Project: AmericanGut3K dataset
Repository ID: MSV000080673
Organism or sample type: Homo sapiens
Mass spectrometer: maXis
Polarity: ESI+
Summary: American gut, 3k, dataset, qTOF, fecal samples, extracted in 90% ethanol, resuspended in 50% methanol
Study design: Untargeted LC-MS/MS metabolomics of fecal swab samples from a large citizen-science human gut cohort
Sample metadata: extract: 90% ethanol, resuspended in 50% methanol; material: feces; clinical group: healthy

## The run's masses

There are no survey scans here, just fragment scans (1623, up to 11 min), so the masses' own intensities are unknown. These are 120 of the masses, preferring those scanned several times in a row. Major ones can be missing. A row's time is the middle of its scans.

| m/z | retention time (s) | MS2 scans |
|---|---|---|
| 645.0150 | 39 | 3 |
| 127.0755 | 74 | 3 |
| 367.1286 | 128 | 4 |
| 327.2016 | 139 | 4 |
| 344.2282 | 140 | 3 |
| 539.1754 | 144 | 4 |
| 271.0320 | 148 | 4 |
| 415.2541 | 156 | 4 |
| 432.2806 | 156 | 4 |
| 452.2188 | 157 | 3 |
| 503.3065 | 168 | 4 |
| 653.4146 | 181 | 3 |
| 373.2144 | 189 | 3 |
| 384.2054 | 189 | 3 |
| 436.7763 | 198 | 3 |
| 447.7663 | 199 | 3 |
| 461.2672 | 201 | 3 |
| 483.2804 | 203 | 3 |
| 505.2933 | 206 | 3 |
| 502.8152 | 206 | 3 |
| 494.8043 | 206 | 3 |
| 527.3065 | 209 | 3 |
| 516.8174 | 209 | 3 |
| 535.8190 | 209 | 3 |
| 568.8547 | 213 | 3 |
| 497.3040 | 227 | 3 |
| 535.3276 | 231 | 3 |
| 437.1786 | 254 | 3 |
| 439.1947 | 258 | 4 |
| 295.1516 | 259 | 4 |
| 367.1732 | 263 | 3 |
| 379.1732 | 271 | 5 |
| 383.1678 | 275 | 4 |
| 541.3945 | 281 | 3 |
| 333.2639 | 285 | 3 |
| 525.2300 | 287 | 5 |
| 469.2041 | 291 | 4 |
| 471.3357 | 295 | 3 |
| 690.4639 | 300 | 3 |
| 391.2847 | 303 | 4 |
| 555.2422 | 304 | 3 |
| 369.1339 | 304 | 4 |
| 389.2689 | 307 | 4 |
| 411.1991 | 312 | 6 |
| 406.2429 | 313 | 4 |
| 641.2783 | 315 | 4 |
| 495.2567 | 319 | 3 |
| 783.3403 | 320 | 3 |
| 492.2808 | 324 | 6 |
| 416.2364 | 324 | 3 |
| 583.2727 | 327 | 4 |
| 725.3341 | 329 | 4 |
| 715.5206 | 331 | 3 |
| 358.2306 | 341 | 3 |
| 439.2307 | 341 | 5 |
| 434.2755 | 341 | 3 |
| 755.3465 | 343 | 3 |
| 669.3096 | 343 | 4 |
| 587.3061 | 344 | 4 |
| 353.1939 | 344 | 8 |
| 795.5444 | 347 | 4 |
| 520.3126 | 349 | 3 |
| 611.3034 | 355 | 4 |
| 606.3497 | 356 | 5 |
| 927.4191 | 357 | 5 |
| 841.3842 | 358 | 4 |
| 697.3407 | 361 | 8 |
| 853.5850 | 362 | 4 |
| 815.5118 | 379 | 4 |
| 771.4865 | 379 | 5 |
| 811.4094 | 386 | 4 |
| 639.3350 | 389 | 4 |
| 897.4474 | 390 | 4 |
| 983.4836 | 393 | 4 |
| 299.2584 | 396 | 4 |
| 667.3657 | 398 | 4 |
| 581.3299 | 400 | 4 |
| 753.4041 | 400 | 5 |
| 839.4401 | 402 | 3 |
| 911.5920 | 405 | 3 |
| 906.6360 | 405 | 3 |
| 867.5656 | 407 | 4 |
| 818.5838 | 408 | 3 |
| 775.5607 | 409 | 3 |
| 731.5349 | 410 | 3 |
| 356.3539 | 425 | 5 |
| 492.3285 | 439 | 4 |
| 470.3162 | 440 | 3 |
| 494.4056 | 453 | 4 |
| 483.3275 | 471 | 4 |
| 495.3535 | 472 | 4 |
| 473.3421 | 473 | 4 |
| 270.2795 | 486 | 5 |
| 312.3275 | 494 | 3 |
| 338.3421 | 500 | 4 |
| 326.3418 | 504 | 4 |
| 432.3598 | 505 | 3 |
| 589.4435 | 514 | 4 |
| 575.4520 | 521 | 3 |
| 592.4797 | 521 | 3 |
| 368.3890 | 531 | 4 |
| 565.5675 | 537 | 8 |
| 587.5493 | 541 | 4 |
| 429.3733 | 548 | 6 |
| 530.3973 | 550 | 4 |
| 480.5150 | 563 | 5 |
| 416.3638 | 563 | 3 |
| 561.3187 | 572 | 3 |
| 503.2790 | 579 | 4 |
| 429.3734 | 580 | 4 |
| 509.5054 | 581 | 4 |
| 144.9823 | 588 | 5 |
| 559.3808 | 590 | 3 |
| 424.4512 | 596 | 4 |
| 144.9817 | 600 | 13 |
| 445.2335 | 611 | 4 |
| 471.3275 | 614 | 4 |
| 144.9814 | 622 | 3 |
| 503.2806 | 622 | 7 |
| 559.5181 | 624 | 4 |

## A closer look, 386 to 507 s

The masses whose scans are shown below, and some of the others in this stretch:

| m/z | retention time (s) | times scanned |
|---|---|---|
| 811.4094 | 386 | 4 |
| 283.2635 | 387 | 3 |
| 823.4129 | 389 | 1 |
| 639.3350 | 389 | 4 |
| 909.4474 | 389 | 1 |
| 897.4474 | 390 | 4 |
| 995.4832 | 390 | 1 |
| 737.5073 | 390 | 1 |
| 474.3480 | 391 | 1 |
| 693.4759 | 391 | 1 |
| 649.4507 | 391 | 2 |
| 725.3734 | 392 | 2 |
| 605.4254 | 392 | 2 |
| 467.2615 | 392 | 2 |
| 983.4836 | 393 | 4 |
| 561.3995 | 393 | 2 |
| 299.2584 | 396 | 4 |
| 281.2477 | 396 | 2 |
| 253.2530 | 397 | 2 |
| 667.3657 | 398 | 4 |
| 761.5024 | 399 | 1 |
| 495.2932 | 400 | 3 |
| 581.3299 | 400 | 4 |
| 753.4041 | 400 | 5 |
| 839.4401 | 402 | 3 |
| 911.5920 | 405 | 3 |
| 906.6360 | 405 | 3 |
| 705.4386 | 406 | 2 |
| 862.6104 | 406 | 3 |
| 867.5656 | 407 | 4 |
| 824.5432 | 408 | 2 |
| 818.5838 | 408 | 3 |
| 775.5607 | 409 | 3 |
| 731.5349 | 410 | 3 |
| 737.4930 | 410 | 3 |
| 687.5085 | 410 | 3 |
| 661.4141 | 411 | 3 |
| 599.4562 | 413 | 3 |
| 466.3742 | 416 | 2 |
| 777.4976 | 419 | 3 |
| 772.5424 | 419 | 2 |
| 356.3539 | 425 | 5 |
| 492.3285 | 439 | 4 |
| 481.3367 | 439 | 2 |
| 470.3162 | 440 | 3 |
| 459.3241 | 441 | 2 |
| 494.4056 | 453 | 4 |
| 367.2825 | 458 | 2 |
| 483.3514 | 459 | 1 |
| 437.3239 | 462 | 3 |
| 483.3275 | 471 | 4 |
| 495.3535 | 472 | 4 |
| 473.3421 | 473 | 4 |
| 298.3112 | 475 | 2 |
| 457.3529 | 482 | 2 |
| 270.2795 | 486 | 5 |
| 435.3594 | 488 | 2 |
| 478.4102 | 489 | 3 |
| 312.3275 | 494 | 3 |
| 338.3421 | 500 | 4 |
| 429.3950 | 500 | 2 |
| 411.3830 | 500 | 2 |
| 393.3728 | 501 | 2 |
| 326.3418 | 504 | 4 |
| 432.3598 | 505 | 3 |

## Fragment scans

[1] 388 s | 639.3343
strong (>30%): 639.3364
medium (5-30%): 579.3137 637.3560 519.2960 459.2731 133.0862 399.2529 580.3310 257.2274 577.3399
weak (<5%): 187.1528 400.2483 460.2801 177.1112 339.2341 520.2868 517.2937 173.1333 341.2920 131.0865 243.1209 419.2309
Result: Tentative composition C31H52NaO12+. A better scan would help confirm this. Confidence 0.79.
Fragment ions:
  257.2274 C19H29+
  459.2731 C25H40NaO6+ (C6H12O6 lost)
  460.2801 C25H41NaO6+•
  519.2960 C29H43O8+
  579.3137 C29H48NaO10+ (C2H4O2 lost)
  639.3364 C31H52NaO12+ (precursor)

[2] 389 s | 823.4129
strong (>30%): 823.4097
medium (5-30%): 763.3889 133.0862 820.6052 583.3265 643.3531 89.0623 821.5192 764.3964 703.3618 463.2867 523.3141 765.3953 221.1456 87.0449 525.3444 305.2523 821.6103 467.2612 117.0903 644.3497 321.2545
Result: Tentative composition C40H64NaO16+. A better scan would help confirm this. Confidence 0.76.
Fragment ions:
  117.0903 C6H13O2+
  525.3444 C29H49O8+
  644.3497 C34H53NaO10+•
  703.3618 C36H56NaO12+ (C4H8O4 lost)
  823.4097 C40H64NaO16+ (precursor)

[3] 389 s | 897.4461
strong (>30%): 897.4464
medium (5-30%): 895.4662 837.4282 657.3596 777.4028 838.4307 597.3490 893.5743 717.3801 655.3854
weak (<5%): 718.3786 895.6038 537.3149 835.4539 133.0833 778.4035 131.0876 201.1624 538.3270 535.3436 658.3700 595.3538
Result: Tentative composition C43H70NaO18+. A better scan would help confirm this. Confidence 0.71.
Fragment ions:
  201.1624 C15H21+
  537.3149 C31H46NaO6+
  538.3270 C31H47NaO6+•
  597.3490 C28H53O13+
  657.3596 C35H54NaO10+
  658.3700 C35H55NaO10+•
  717.3801 C37H58NaO12+ (C6H12O6 lost)
  718.3786 C35H58O15+•
  837.4282 C43H65O16+
  897.4464 C43H70NaO18+ (precursor)

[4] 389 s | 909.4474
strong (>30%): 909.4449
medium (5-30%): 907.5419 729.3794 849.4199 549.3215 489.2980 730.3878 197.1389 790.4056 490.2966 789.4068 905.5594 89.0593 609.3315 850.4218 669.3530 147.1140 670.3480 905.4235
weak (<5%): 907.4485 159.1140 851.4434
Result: Tentative composition C44H70NaO18+. A better scan would help confirm this. Confidence 0.81.
Fragment ions:
  89.0593 C4H9O2+
  549.3215 C25H50NaO11+
  609.3315 C25H53O16+
  669.3530 C27H57O18+
  670.3480 C32H55NaO13+•
  729.3794 C38H58NaO12+ (C6H12O6 lost)
  730.3878 C38H59NaO12+•
  789.4068 C42H61O14+
  790.4056 C40H63NaO14+•
  849.4199 C42H66NaO16+ (C2H4O2 lost)
  909.4449 C44H70NaO18+ (precursor)

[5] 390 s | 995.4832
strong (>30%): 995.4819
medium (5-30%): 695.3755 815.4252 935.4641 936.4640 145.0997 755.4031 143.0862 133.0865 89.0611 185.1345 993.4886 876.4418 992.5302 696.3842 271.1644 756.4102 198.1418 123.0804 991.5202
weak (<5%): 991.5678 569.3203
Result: Tentative composition C48H76NaO20+. Confidence 0.72.
Fragment ions:
  123.0804 C8H11O+
  143.0862 C11H11+
  695.3755 C38H56NaO10+
  696.3842 C38H57NaO10+•
  876.4418 C44H69NaO16+•
  995.4819 C48H76NaO20+ (precursor)

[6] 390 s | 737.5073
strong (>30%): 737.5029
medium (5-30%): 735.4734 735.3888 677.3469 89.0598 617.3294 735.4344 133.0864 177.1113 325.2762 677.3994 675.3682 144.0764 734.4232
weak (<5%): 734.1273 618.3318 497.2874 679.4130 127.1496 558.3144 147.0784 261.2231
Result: Tentative composition C36H74NaO13+. Another ion of the same compound would help confirm this.

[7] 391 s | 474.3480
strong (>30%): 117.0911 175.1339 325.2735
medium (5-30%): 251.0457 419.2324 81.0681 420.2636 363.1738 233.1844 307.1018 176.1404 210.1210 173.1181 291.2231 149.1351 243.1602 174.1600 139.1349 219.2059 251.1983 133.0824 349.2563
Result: Small ions: 174.1600 C8H20N3O+, 117.0911 C6H13O2+.

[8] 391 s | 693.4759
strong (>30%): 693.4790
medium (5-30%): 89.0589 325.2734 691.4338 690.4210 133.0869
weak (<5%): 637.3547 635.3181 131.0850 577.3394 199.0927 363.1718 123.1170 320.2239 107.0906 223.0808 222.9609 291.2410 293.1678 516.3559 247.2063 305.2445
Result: Tentative composition C36H69O12+. A better scan would help confirm this.

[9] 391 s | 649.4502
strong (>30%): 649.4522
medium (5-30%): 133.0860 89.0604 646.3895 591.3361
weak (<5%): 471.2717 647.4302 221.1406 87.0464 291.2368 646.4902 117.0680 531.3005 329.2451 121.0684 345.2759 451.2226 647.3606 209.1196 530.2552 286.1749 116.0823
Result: Tentative composition C32H66NaO11+. A better scan would help confirm this.

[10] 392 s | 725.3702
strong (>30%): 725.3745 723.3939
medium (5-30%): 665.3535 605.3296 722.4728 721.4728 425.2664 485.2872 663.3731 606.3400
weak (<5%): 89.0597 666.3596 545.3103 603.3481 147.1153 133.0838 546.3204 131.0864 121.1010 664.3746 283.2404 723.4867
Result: Tentative composition C35H58NaO14+. A better scan would help confirm this. Confidence 0.79.
Fragment ions:
  89.0597 C4H9O2+
  121.1010 C9H13+
  425.2664 C25H38NaO4+
  485.2872 C27H42NaO6+
  545.3103 C29H46NaO8+ (C6H12O6 lost)
  663.3731 C34H56NaO11+ (CH2O3 lost)
  725.3745 C35H58NaO14+ (precursor)

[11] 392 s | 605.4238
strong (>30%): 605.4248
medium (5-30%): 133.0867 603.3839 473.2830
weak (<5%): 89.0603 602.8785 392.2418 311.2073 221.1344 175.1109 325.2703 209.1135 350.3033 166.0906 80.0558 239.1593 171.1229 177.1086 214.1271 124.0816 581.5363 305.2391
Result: Tentative composition C30H62NaO10+. A better scan would help confirm this.

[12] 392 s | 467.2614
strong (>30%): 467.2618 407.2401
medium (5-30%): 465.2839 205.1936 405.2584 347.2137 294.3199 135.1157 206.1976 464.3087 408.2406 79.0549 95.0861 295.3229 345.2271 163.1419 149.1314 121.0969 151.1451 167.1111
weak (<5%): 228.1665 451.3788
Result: Tentative composition C23H40NaO8+.

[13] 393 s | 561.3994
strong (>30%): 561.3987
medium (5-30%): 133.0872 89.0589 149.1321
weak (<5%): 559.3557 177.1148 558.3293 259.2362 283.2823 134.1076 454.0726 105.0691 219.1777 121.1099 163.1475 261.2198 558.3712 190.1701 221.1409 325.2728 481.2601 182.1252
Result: Tentative composition C28H58NaO9+. A better scan would help confirm this.

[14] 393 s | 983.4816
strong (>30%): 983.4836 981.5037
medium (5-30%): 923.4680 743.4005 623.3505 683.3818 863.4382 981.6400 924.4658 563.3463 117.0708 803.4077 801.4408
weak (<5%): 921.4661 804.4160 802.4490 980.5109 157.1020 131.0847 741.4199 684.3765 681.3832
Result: Tentative composition C47H76NaO20+. Confidence 0.62.
Fragment ions:
  131.0847 C10H11+
  803.4077 C39H63O17+ (C8H13NaO3 lost)
  804.4160 C39H64O17+•
  983.4836 C47H76NaO20+ (precursor)

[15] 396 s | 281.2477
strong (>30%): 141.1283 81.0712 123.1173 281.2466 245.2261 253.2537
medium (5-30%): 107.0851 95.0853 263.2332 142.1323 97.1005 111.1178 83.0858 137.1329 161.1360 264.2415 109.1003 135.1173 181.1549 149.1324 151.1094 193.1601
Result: The ion is C18H33O2+.

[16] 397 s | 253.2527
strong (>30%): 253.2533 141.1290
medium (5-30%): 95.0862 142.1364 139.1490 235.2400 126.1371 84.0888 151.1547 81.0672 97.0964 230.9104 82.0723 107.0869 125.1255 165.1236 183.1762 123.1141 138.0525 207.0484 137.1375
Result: Tentative composition C17H33O+.

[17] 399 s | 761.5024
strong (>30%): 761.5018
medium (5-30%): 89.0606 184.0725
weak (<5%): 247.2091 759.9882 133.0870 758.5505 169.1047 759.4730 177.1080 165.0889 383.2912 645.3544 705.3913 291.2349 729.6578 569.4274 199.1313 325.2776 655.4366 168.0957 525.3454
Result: Unassigned.

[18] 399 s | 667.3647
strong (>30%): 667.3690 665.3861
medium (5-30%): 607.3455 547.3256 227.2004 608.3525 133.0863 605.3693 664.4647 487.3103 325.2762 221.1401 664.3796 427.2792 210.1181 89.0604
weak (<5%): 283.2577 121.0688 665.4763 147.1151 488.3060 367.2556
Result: Mass differences fit C2H4O2 to 607.3455. Small ions: 89.0604 C4H9O2+.

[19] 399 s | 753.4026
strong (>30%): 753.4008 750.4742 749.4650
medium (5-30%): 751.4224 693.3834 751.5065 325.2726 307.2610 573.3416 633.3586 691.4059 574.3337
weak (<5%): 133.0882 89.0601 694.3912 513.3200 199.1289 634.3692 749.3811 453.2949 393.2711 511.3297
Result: Mass differences fit C2H4O2 to 693.3834, C6H12O6 to 573.3416. Small ions: 89.0601 C4H9O2+.

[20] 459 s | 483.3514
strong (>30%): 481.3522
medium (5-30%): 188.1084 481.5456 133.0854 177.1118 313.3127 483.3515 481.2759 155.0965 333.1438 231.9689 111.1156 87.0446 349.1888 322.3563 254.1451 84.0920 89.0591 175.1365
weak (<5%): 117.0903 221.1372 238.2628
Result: Tentative composition C24H51O9+. The call may need more than this one scan. Some main peaks are unassigned, so the spectrum may be mixed.

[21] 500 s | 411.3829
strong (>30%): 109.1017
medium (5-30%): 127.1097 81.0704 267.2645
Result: Likely formula C26H50O3 ([M+H]+, ion C26H51O3+). A better scan would help confirm this. Confidence 0.71.
Fragment ions:
  81.0704 C6H9+
  109.1017 C8H13+

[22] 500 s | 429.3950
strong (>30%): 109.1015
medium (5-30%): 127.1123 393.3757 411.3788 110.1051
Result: Tentative composition C26H53O4+. A better scan would help confirm this. Confidence 0.81.
Fragment ions:
  109.1015 C8H13+
  127.1123 C8H15O+

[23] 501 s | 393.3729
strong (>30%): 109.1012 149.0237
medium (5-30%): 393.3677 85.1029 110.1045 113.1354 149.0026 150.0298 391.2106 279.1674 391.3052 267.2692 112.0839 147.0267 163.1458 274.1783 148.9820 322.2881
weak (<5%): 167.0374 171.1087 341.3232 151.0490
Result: Appears at about the same time as scan 21, and the two masses fit one molecule, C26H50O3, as [M+H]+ there and [M+H-H2O]+ here. The ion is then C26H49O2+.

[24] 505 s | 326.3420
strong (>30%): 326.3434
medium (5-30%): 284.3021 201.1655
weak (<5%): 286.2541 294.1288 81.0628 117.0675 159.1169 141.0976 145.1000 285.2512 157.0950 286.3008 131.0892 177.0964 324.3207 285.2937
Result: The ion is C21H44NO+. A better scan would help confirm this.

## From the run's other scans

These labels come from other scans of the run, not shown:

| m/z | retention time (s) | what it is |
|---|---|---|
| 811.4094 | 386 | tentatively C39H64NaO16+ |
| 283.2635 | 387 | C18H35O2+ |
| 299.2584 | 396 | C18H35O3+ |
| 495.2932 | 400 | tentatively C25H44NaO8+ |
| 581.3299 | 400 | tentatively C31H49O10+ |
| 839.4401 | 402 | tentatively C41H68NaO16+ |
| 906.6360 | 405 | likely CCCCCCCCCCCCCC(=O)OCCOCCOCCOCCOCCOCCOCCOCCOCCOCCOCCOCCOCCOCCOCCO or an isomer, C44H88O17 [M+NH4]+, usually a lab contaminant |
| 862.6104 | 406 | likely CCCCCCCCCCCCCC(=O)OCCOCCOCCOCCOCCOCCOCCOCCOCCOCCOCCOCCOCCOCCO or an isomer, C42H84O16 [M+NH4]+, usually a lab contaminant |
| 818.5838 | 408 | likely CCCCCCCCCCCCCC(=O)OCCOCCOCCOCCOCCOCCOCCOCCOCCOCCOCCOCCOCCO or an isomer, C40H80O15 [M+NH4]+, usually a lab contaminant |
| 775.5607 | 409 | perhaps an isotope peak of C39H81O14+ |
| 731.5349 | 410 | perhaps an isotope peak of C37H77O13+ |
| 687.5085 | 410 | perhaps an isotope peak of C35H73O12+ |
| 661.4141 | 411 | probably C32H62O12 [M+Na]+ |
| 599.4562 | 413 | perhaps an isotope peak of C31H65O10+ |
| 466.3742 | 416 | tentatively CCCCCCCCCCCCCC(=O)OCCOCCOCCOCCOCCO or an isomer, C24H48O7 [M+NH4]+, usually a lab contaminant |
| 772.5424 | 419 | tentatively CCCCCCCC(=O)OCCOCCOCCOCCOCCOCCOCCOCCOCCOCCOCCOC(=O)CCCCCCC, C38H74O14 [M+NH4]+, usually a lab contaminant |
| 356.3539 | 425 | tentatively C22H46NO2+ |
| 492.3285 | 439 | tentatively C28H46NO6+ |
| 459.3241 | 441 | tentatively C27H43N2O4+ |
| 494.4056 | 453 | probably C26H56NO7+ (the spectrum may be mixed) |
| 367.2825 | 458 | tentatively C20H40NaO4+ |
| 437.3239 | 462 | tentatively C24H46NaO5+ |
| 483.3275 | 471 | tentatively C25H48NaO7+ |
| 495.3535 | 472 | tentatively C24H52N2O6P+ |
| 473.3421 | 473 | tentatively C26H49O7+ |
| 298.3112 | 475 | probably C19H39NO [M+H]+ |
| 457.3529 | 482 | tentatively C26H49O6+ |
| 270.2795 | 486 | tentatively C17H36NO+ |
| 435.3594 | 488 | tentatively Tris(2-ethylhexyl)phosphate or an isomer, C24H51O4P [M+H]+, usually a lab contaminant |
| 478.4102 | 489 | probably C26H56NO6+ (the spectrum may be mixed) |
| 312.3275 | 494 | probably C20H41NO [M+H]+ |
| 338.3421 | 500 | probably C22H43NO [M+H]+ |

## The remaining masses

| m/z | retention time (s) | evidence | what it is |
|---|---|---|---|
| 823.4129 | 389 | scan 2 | tentatively C40H64NaO16+ |
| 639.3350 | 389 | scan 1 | tentatively C31H52NaO12+ |
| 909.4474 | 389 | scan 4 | tentatively C44H70NaO18+ |
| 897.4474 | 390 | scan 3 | tentatively C43H70NaO18+ |
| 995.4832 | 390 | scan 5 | tentatively C48H76NaO20+ |
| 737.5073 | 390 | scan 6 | tentatively C36H74NaO13+, in a PEG-type series, so probably a contaminant |
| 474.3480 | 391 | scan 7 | unknown |
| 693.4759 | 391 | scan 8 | tentatively C36H69O12+, in a PEG-type series, so probably a contaminant |
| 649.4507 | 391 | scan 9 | tentatively C32H66NaO11+, in a PEG-type series, so probably a contaminant |
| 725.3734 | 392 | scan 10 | tentatively C35H58NaO14+ |
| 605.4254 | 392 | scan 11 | tentatively C30H62NaO10+, in a PEG-type series, so probably a contaminant |
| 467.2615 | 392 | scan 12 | tentatively C23H40NaO8+ |
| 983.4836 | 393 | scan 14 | tentatively C47H76NaO20+ |
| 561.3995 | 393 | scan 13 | tentatively C28H58NaO9+, in a PEG-type series, so probably a contaminant |
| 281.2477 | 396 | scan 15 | probably C18H33O2+ |
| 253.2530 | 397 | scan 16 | tentatively C17H33O+ |
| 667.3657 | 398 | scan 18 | unknown |
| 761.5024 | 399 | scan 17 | unknown |
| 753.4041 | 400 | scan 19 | unknown |
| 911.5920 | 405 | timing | probably [M+Na]+ of the molecule that gives 906.6360 (C44H88O17), usually a lab contaminant |
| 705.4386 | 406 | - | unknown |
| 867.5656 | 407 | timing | probably [M+Na]+ of the molecule that gives 862.6104 (C42H84O16), usually a lab contaminant |
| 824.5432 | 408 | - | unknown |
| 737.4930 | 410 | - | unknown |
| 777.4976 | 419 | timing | probably [M+Na]+ of the molecule that gives 772.5424 (C38H74O14), usually a lab contaminant |
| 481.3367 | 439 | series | likely an ethoxylated polymer, in a series with steps of C2H4O |
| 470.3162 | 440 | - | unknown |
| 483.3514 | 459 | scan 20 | tentatively C24H51O9+ (the spectrum may be mixed) |
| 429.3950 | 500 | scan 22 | tentatively C26H53O4+ |
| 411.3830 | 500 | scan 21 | probably C26H50O3 [M+H]+ |
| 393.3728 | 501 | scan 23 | probably C26H49O2+ |
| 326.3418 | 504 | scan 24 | probably C21H44NO+ |
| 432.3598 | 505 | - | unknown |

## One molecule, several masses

- At 405 s, 2 masses probably come from one molecule, likely CCCCCCCCCCCCCC(=O)OCCOCCOCCOCCOCCOCCOCCOCCOCCOCCOCCOCCOCCOCCOCCO or an isomer (C44H88O17), usually a lab contaminant: 906.6360 [M+NH4]+ and 911.5920 [M+Na]+.
- At 406 s, 2 masses probably come from one molecule, likely CCCCCCCCCCCCCC(=O)OCCOCCOCCOCCOCCOCCOCCOCCOCCOCCOCCOCCOCCOCCO or an isomer (C42H84O16), usually a lab contaminant: 862.6104 [M+NH4]+ and 867.5656 [M+Na]+.
- At 419 s, 2 masses probably come from one molecule, tentatively CCCCCCCC(=O)OCCOCCOCCOCCOCCOCCOCCOCCOCCOCCOCCOC(=O)CCCCCCC (C38H74O14), usually a lab contaminant: 772.5424 [M+NH4]+ and 777.4976 [M+Na]+.